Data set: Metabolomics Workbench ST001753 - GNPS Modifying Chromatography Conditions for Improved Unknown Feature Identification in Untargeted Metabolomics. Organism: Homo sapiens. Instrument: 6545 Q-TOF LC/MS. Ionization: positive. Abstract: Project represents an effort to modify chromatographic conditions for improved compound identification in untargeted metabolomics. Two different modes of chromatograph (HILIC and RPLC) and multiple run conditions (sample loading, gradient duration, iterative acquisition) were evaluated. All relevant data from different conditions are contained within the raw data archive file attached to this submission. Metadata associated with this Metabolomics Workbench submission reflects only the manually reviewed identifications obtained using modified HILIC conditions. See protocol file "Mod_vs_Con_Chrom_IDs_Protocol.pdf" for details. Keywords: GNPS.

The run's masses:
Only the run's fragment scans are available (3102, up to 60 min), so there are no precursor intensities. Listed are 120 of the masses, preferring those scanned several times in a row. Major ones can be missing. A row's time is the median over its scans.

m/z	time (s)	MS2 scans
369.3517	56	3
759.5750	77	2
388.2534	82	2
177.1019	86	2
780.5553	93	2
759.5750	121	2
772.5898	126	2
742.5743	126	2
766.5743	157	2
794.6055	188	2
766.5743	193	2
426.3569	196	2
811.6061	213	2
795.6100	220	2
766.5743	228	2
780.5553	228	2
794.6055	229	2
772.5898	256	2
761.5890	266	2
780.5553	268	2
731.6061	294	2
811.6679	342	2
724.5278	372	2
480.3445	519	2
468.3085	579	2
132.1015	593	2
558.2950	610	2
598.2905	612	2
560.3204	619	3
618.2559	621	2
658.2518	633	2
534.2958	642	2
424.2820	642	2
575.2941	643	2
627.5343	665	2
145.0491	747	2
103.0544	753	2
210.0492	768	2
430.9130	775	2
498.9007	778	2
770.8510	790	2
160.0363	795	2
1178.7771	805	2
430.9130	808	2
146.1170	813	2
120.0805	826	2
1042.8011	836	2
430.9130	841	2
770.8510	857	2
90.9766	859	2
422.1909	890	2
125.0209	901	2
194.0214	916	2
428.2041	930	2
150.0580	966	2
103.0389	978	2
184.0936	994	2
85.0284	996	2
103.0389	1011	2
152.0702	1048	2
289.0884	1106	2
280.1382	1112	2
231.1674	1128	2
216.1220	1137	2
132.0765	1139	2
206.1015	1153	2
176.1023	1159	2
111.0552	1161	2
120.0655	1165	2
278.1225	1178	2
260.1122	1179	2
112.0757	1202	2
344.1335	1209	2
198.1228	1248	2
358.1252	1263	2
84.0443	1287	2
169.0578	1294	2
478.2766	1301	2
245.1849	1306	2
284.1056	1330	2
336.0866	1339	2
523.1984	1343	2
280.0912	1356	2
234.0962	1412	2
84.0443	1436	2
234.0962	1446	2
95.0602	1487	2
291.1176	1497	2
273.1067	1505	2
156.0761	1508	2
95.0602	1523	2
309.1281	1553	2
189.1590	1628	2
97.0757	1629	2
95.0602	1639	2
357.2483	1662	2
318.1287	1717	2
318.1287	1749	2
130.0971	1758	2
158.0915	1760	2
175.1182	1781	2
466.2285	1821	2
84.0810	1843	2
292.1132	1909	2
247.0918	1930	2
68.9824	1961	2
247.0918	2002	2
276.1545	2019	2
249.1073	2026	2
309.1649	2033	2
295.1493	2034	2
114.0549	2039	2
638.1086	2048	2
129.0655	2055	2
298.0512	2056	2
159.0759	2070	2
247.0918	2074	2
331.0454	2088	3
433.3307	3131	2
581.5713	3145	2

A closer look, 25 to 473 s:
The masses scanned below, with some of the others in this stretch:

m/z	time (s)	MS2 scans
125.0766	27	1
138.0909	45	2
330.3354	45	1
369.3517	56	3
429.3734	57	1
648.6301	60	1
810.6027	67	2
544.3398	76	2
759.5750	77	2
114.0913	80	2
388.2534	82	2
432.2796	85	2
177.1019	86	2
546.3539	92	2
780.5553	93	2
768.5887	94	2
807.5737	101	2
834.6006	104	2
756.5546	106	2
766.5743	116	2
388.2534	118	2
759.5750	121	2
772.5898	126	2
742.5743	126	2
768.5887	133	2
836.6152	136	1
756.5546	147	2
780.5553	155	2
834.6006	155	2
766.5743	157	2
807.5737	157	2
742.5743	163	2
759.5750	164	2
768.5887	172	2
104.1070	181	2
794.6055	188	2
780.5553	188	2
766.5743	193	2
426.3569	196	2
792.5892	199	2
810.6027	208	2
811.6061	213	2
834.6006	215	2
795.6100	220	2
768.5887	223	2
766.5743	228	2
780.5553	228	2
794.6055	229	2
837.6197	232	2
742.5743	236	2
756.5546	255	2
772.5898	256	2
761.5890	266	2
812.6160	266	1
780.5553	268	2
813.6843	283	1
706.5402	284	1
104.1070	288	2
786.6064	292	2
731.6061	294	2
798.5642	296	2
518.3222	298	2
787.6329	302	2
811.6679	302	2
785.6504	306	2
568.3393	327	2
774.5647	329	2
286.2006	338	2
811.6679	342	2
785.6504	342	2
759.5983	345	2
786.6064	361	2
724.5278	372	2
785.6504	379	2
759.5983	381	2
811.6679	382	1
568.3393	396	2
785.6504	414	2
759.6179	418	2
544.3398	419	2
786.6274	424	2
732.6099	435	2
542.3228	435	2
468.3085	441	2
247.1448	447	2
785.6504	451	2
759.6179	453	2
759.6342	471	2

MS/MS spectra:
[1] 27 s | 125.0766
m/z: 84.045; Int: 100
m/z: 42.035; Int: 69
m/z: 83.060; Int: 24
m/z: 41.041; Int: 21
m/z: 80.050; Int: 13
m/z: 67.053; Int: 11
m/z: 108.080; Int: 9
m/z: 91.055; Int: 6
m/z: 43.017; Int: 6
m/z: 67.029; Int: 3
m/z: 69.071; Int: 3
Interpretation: Formula: undetermined. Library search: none.

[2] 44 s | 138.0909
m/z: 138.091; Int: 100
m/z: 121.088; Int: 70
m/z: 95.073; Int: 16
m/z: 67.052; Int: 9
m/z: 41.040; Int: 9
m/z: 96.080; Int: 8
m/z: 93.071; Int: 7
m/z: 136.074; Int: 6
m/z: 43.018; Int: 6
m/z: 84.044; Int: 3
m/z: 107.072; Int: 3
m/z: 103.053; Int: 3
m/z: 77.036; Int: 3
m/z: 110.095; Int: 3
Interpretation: The ion is C8H12NO+. Confidence 0.99.
Chance of each structure: 2,4,6-Trimethylpyridine 1-oxide, Cc1cc(C)[n+]([O-])c(C)c1 as [M+H]+ 17% | 1-hydroxy-3,4,5-trimethylpyridin-1-ium, Cc1c[n+](O)cc(C)c1C as [M]+ 9% | 1-hydroxy-2,3,4-trimethylpyridin-1-ium, Cc1cc[n+](O)c(C)c1C as [M]+ 9% | 1-hydroxy-2,3,6-trimethylpyridin-1-ium, Cc1ccc(C)[n+](O)c1C as [M]+ 8% | 2,4,5-trimethyl-1-oxidopyridin-1-ium, Cc1cc(C)[n+]([O-])cc1C as [M+H]+ 4% | other 53%
Peak assignments: m/z 138.091 precursor | m/z 110.095 C7H12N+ loss of CO | m/z 103.053 C8H7+ loss of H2O + NH3 | m/z 96.080 C6H10N+ loss of C2H2O | m/z 93.071 C7H9+ loss of CH3NO | m/z 84.044 C4H6NO+ loss of C4H6 | m/z 43.018 C2H3O+ loss of C6H9N | m/z 41.040 C3H5+ loss of C5H7NO

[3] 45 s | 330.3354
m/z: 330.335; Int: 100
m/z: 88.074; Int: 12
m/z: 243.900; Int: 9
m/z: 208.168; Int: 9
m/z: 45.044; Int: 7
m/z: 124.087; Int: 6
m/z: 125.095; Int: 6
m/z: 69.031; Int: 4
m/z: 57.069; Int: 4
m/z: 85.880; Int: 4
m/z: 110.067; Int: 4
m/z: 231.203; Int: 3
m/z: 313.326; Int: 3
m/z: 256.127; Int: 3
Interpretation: By mass alone: 88.074 C4H10NO+, 57.069 C4H9+. Formula: undetermined. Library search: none.

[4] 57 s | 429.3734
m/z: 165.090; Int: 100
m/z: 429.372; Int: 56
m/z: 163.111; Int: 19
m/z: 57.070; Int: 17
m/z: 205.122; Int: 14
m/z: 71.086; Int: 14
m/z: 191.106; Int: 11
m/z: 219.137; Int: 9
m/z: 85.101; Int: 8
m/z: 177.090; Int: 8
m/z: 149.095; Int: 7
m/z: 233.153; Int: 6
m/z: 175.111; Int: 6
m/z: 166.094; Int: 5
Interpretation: The ion is C29H49O2+. Confidence 0.99. Likely class: Prenol lipids.
Peak assignments: m/z 429.372 precursor | m/z 233.153 C15H21O2+ loss of C14H28 | m/z 219.137 C14H19O2+ | m/z 205.122 C13H17O2+ | m/z 191.106 C12H15O2+ | m/z 177.090 C11H13O2+ | m/z 175.111 C12H15O+ | m/z 165.090 C10H13O2+ | m/z 163.111 C11H15O+ | m/z 149.095 C10H13O+ | m/z 85.101 C6H13+ | m/z 71.086 C5H11+ | m/z 57.070 C4H9+

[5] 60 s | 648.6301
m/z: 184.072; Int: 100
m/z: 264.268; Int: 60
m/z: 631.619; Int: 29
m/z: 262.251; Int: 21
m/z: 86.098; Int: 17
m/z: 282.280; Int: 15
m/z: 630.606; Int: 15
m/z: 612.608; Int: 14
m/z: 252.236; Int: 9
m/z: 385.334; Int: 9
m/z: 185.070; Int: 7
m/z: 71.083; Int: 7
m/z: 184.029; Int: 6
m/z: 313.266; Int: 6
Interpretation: Cer 42:2;O2, C42H81NO3, [M+H]+; ceramide by its class-specific fragments.
Peak assignments: m/z 612.608 C42H78NO+ loss of 2 H2O | m/z 282.280 C18H36NO+ | m/z 264.268 C18H34N+ | m/z 262.251 C18H32N+

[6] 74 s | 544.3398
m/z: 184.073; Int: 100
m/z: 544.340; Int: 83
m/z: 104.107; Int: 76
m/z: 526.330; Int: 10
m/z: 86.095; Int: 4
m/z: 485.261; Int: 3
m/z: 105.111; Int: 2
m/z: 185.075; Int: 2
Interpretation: Likely the lipid LPC 20:4 (C28H50NO7P, [M+H]+). Confidence 0.88.
Peak assignments: m/z 544.340 precursor | m/z 526.330 C28H49NO6P+ loss of H2O | m/z 184.073 C5H15NO4P+ | m/z 104.107 C5H14NO+ | m/z 86.095 C5H12N+

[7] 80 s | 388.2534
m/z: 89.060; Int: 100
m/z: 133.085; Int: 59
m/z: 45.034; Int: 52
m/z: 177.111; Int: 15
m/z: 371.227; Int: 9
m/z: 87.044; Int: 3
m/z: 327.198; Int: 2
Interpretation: [M+NH4]+ of C16H34O9: Octaethylene glycol, OCCOCCOCCOCCOCCOCCOCCOCCO, or an isomer much like it. Confidence 0.93. Likely class: Organooxygen compounds.
Chance of each structure for C16H34O9 [M+NH4]+: Octaethylene glycol, OCCOCCOCCOCCOCCOCCOCCOCCO 44% | other 56%
Peak assignments: m/z 371.227 C16H35O9+ loss of NH3 | m/z 177.111 C8H17O4+ | m/z 133.085 C6H13O3+ | m/z 89.060 C4H9O2+ | m/z 45.034 C2H5O+

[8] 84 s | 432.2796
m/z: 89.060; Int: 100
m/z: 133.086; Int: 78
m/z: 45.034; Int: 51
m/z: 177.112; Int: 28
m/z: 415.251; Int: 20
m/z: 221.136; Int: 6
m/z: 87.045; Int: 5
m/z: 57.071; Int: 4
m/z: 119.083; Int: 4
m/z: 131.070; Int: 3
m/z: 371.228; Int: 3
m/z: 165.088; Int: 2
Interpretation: [M+NH4]+ of C18H38O10: Nonaethylene glycol, OCCOCCOCCOCCOCCOCCOCCOCCOCCO, or an isomer much like it. Confidence 0.92. Likely class: Organooxygen compounds.
Chance of each structure for C18H38O10 [M+NH4]+: Nonaethylene glycol, OCCOCCOCCOCCOCCOCCOCCOCCOCCO 43% | other 57%
Peak assignments: m/z 415.251 C18H39O10+ loss of NH3 | m/z 221.136 C10H21O5+ | m/z 177.112 C8H17O4+ | m/z 133.086 C6H13O3+ | m/z 89.060 C4H9O2+ | m/z 87.045 C4H7O2+ | m/z 45.034 C2H5O+

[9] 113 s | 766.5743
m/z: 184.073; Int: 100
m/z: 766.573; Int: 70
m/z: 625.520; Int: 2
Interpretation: The ion is C44H81NO7P+. Confidence 0.90. Likely class: Glycerophospholipids.
Peak assignments: m/z 766.573 precursor | m/z 184.073 C5H15NO4P+

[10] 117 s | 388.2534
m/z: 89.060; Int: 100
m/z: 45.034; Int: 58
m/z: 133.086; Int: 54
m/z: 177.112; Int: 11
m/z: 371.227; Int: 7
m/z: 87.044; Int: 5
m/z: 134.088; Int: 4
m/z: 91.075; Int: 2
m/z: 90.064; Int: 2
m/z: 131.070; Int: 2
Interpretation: [M+NH4]+ of C16H34O9: Octaethylene glycol, OCCOCCOCCOCCOCCOCCOCCOCCO, or an isomer much like it. Confidence 0.93. Likely class: Organooxygen compounds.
Chance of each structure for C16H34O9 [M+NH4]+: Octaethylene glycol, OCCOCCOCCOCCOCCOCCOCCOCCO 44% | other 56%
Peak assignments: m/z 371.227 C16H35O9+ loss of NH3 | m/z 177.112 C8H17O4+ | m/z 133.086 C6H13O3+ | m/z 89.060 C4H9O2+ | m/z 87.044 C4H7O2+ | m/z 45.034 C2H5O+

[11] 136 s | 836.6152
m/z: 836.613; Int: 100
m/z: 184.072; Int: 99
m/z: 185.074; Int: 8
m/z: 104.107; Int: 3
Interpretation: [M+H]+ of PC 40:5, C48H86NO8P (rule-based lipid annotation).
Peak assignments: m/z 836.613 precursor | m/z 184.072 C5H15NO4P+

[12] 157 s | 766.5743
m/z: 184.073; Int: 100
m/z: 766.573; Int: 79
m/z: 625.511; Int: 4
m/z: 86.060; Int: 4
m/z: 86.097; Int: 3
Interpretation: The ion is C44H81NO7P+. Confidence 0.93. Likely class: Glycerophospholipids.
Peak assignments: m/z 766.573 precursor | m/z 184.073 C5H15NO4P+

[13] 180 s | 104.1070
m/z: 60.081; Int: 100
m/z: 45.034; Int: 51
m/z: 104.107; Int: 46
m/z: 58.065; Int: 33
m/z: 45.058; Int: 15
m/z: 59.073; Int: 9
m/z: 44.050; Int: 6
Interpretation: The ion is C5H14NO+. Confidence 1.00.
Peak assignments: m/z 104.107 precursor | m/z 60.081 C3H10N+ loss of C2H4O | m/z 58.065 C3H8N+ loss of C2H6O | m/z 45.034 C2H5O+ loss of C3H9N | m/z 44.050 C2H6N+ loss of C3H8O

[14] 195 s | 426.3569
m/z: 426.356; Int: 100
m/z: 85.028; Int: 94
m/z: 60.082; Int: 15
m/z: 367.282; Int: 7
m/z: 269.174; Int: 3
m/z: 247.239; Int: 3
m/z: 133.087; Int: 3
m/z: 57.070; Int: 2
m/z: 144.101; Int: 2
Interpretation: The ion is C25H48NO4+. Confidence 1.00. Likely class: Fatty Acyls.
Peak assignments: m/z 426.356 precursor | m/z 367.282 C22H39O4+ loss of C3H9N | m/z 85.028 C4H5O2+ | m/z 60.082 C3H10N+

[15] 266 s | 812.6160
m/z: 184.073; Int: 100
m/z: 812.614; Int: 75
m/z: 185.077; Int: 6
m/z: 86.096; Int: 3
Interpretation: [M+H]+ of PC 38:3, C46H86NO8P (rule-based lipid annotation).
Peak assignments: m/z 812.614 precursor | m/z 184.073 C5H15NO4P+

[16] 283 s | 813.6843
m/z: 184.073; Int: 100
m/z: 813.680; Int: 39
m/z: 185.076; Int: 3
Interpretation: [M+H]+ of SM 42:2;O2, C47H93N2O6P (rule-based lipid annotation).
Peak assignments: m/z 813.680 precursor | m/z 184.073 C5H15NO4P+

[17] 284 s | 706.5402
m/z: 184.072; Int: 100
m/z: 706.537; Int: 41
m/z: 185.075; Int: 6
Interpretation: Ion C38H77NO8P+, likely [M+H]+ of C38H76NO8P; structure open. Confidence 0.97. Likely class: Glycerophospholipids.
Peak assignments: m/z 706.537 precursor | m/z 184.072 C5H15NO4P+

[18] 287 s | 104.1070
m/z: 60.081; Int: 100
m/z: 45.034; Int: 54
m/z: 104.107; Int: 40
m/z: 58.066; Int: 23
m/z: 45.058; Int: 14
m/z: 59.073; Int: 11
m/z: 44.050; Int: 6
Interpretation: The ion is C5H14NO+. Confidence 1.00.
Peak assignments: m/z 104.107 precursor | m/z 60.081 C3H10N+ loss of C2H4O | m/z 58.066 C3H8N+ loss of C2H6O | m/z 45.034 C2H5O+ loss of C3H9N | m/z 44.050 C2H6N+ loss of C3H8O

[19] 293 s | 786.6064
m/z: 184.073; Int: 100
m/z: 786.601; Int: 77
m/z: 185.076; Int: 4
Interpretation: The ion is C44H85NO8P+. Confidence 0.96. Likely class: Glycerophospholipids.
Peak assignments: m/z 786.601 precursor | m/z 184.073 C5H15NO4P+

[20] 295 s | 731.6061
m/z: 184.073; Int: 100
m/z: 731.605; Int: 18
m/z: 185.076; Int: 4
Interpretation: The ion is C41H84N2O6P+. Confidence 1.00. Likely class: Sphingolipids.
Peak assignments: m/z 731.605 precursor | m/z 184.073 C5H15NO4P+

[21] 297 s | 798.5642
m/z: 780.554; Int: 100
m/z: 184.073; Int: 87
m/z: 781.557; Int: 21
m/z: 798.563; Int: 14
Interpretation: Lipid PC 36:4;O (C44H80NO9P, [M+H]+); chains and positions are not fixed. Confidence 0.93.
Peak assignments: m/z 798.563 precursor | m/z 780.554 C44H79NO8P+ loss of H2O | m/z 184.073 C5H15NO4P+

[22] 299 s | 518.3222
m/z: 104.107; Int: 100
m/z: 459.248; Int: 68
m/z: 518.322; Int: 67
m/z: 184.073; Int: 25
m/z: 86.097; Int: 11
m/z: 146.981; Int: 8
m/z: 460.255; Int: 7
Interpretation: C24H50NO7P, seen as [M+Na]+: LPC 16:0. (lysophosphatidylcholine).
Peak assignments: m/z 518.322 precursor | m/z 459.248 C21H41NaO7P+ loss of C3H9N | m/z 146.981 C2H5NaO4P+ | m/z 104.107 C5H14NO+ | m/z 86.097 C5H12N+

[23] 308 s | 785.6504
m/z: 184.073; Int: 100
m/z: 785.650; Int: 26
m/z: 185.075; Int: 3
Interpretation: Lipid SM 40:2;O2 (C45H89N2O6P, [M+H]+); chains and positions are not fixed. Confidence 0.92.
Peak assignments: m/z 785.650 precursor | m/z 184.073 C5H15NO4P+

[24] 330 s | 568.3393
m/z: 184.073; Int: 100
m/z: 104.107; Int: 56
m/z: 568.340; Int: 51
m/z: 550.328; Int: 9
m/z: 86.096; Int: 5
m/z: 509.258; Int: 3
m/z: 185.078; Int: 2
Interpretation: lysophosphatidylcholine; LPC 22:6; C30H50NO7P; [M+H]+.
Peak assignments: m/z 568.340 precursor | m/z 550.328 C30H49NO6P+ loss of H2O | m/z 184.073 C5H15NO4P+ | m/z 104.107 C5H14NO+ | m/z 86.096 C5H12N+

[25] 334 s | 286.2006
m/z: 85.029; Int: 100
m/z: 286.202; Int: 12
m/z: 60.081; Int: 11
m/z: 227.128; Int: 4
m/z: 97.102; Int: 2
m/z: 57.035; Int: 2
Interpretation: The ion is C15H28NO4+. Confidence 1.00. Likely class: Fatty Acyls.
Peak assignments: m/z 286.202 precursor | m/z 227.128 C12H19O4+ loss of C3H9N | m/z 85.029 C4H5O2+ | m/z 60.081 C3H10N+

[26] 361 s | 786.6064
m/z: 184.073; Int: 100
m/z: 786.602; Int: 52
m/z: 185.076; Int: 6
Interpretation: The ion is C44H85NO8P+. Confidence 0.99. Likely class: Glycerophospholipids.
Peak assignments: m/z 786.602 precursor | m/z 184.073 C5H15NO4P+

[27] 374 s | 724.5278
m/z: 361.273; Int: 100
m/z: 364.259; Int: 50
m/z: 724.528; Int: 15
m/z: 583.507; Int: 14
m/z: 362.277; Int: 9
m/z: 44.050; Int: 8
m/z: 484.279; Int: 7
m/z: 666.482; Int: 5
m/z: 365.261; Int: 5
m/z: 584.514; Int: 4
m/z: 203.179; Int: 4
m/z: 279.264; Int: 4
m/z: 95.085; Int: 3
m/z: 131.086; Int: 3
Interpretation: Ion C41H75NO7P+, likely [M+H]+ of C41H74NO7P; structure open. Confidence 0.96. Likely class: Glycerophospholipids.
Peak assignments: m/z 724.528 precursor | m/z 666.482 C38H69NO6P+ loss of C3H6O | m/z 584.514 C35H71NO3P+ loss of C6H4O4 | m/z 583.507 C39H67O3+ loss of C2H8NO4P | m/z 484.279 C25H43NO6P+ | m/z 364.259 C18H39NO4P+ | m/z 361.273 C23H37O3+ | m/z 44.050 C2H6N+

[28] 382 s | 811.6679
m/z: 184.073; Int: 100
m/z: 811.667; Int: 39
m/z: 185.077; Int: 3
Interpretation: Lipid SM 42:3;O2 (C47H91N2O6P, [M+H]+); chains and positions are not fixed. Confidence 0.99.
Peak assignments: m/z 811.667 precursor | m/z 184.073 C5H15NO4P+

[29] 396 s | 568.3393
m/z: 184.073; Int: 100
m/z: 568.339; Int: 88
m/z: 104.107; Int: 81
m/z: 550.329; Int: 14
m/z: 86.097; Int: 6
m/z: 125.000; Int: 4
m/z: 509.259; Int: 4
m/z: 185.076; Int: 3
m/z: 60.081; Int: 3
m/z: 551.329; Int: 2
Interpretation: LPC 22:6, C30H50NO7P, [M+H]+; lysophosphatidylcholine by its class-specific fragments.
Peak assignments: m/z 568.339 precursor | m/z 550.329 C30H49NO6P+ loss of H2O | m/z 184.073 C5H15NO4P+ | m/z 125.000 C2H6O4P+ | m/z 104.107 C5H14NO+ | m/z 86.097 C5H12N+

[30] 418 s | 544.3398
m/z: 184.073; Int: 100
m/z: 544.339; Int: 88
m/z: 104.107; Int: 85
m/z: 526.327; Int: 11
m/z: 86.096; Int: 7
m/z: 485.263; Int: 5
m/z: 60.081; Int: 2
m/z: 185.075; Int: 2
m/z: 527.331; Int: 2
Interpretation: Lipid LPC 20:4 (C28H50NO7P, [M+H]+); chains and positions are not fixed. Confidence 0.92.
Peak assignments: m/z 544.339 precursor | m/z 526.327 C28H49NO6P+ loss of H2O | m/z 485.263 C25H42O7P+ loss of C3H9N | m/z 184.073 C5H15NO4P+ | m/z 104.107 C5H14NO+ | m/z 86.096 C5H12N+

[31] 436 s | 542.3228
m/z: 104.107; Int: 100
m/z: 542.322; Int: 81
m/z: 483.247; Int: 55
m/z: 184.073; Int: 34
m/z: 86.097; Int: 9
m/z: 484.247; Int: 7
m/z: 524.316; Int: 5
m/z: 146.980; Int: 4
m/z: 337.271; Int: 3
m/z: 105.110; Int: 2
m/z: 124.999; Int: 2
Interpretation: Ion C26H50NNaO7P+, likely [M+Na]+ of C26H50NO7P; structure open. Confidence 0.96. Likely class: Glycerophospholipids.
Peak assignments: m/z 542.322 precursor | m/z 484.247 C22H40NNaO7P+ loss of C4H10 | m/z 483.247 C23H41NaO7P+ loss of C3H9N | m/z 104.107 C5H14NO+ | m/z 86.097 C5H12N+

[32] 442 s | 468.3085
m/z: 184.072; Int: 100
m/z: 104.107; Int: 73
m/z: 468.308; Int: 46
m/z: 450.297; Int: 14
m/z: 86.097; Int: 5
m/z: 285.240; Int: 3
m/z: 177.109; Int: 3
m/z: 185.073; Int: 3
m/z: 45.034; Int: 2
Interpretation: [M+H]+ of LPC 14:0, C22H46NO7P (rule-based lipid annotation).
Peak assignments: m/z 468.308 precursor | m/z 450.297 C22H45NO6P+ loss of H2O | m/z 184.072 C5H15NO4P+ | m/z 104.107 C5H14NO+ | m/z 86.097 C5H12N+

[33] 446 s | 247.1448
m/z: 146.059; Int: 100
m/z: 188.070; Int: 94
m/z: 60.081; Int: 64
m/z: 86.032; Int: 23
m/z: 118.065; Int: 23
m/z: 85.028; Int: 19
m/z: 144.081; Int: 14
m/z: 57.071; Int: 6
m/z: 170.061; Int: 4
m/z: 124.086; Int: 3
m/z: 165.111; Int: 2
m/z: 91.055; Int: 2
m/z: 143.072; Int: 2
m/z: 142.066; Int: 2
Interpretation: [M+H]+, C14H18N2O2, C[N+](C)(C)C(Cc1c[nH]c2ccccc12)C(=O)[O-], Hypaphorine [level 2]. Belongs to Organic acids and derivatives / Carboxylic acids and derivatives.
Peak assignments: m/z 188.070 C11H10NO2+ loss of C3H9N | m/z 170.061 C11H8NO+ | m/z 146.059 C9H8NO+ loss of C5H11NO | m/z 144.081 C10H10N+ loss of C4H9NO2 | m/z 118.065 C8H8N+ loss of C6H11NO2 | m/z 60.081 C3H10N+ protonated trimethylamine

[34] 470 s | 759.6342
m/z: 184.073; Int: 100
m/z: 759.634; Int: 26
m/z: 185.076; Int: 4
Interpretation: Lipid SM 38:1;O2 (C43H87N2O6P, [M+H]+); chains and positions are not fixed. Confidence 1.00.
Peak assignments: m/z 759.634 precursor | m/z 184.073 C5H15NO4P+

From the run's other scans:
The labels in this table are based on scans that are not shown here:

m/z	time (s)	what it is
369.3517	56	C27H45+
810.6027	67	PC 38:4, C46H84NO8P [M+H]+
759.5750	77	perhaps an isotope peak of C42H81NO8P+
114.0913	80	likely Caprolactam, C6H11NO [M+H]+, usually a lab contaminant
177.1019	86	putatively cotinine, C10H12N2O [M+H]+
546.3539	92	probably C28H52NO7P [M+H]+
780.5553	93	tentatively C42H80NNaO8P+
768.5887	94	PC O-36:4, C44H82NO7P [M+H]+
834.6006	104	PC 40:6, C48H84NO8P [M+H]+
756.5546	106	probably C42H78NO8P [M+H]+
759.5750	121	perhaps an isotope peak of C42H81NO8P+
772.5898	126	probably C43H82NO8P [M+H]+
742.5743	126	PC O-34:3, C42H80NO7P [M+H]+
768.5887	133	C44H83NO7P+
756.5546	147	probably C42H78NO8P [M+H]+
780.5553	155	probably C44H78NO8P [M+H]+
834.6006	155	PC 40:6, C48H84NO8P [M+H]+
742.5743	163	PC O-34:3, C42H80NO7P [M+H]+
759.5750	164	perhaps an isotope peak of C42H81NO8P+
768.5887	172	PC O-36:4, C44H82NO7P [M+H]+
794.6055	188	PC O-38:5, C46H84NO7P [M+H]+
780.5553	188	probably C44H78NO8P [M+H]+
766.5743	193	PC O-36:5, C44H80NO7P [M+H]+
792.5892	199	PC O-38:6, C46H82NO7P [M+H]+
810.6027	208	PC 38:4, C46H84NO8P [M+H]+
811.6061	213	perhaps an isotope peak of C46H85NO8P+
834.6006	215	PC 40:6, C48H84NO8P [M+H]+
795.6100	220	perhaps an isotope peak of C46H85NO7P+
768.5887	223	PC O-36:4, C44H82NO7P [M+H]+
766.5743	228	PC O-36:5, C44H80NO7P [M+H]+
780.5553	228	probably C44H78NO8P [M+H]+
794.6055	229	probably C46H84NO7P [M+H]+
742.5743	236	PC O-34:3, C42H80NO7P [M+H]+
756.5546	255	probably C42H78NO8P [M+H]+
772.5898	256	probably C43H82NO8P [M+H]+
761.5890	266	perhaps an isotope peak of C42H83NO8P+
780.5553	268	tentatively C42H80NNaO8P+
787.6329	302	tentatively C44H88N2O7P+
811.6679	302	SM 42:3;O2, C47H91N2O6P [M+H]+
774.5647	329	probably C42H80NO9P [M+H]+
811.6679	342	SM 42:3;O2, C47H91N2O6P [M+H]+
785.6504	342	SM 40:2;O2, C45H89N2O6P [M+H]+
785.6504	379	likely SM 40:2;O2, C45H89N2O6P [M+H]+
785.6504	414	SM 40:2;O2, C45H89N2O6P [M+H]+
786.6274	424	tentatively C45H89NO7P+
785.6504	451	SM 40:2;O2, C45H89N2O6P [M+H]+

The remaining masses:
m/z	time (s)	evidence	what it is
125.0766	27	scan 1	unassigned
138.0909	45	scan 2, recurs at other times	C8H12NO+ (perhaps background, or a peak's tail)
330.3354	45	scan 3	unassigned
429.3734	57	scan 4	C29H49O2+
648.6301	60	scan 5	Cer 42:2;O2, C42H81NO3 [M+H]+
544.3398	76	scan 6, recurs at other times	likely LPC 20:4, C28H50NO7P [M+H]+ (perhaps background, or a peak's tail)
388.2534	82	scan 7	Octaethylene glycol or an isomer, C16H34O9 [M+NH4]+, usually a lab contaminant
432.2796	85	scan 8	Nonaethylene glycol or an isomer, C18H38O10 [M+NH4]+, usually a lab contaminant
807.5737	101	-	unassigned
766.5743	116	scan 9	C44H81NO7P+
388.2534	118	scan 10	Octaethylene glycol or an isomer, C16H34O9 [M+NH4]+, usually a lab contaminant
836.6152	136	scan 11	PC 40:5, C48H86NO8P [M+H]+
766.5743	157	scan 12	C44H81NO7P+
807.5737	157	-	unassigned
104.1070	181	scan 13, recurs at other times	C5H14NO+ (perhaps background, or a peak's tail)
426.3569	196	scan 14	C25H48NO4+
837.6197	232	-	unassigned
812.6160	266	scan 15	PC 38:3, C46H86NO8P [M+H]+
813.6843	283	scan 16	SM 42:2;O2, C47H93N2O6P [M+H]+
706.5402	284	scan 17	probably C38H76NO8P [M+H]+
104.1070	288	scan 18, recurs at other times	C5H14NO+ (perhaps background, or a peak's tail)
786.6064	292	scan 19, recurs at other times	C44H85NO8P+ (perhaps background, or a peak's tail)
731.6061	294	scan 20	C41H84N2O6P+
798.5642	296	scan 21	PC 36:4;O, C44H80NO9P [M+H]+
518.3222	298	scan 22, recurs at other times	putatively LPC 16:0, C24H50NO7P [M+Na]+ (perhaps background, or a peak's tail)
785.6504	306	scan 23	SM 40:2;O2, C45H89N2O6P [M+H]+
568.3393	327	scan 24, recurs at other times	LPC 22:6, C30H50NO7P [M+H]+ (perhaps background, or a peak's tail)
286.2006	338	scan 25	C15H28NO4+
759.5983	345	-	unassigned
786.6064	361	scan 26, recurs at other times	C44H85NO8P+ (perhaps background, or a peak's tail)
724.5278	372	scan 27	probably C41H74NO7P [M+H]+
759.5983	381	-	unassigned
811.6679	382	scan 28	SM 42:3;O2, C47H91N2O6P [M+H]+
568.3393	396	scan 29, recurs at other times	LPC 22:6, C30H50NO7P [M+H]+ (perhaps background, or a peak's tail)
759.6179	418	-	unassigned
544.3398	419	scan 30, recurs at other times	LPC 20:4, C28H50NO7P [M+H]+ (perhaps background, or a peak's tail)
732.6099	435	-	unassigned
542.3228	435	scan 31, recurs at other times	probably C26H50NO7P [M+Na]+ (perhaps background, or a peak's tail)
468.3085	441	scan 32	LPC 14:0, C22H46NO7P [M+H]+
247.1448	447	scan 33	putatively Hypaphorine, C14H18N2O2 [M+H]+
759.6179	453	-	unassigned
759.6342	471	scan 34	SM 38:1;O2, C43H87N2O6P [M+H]+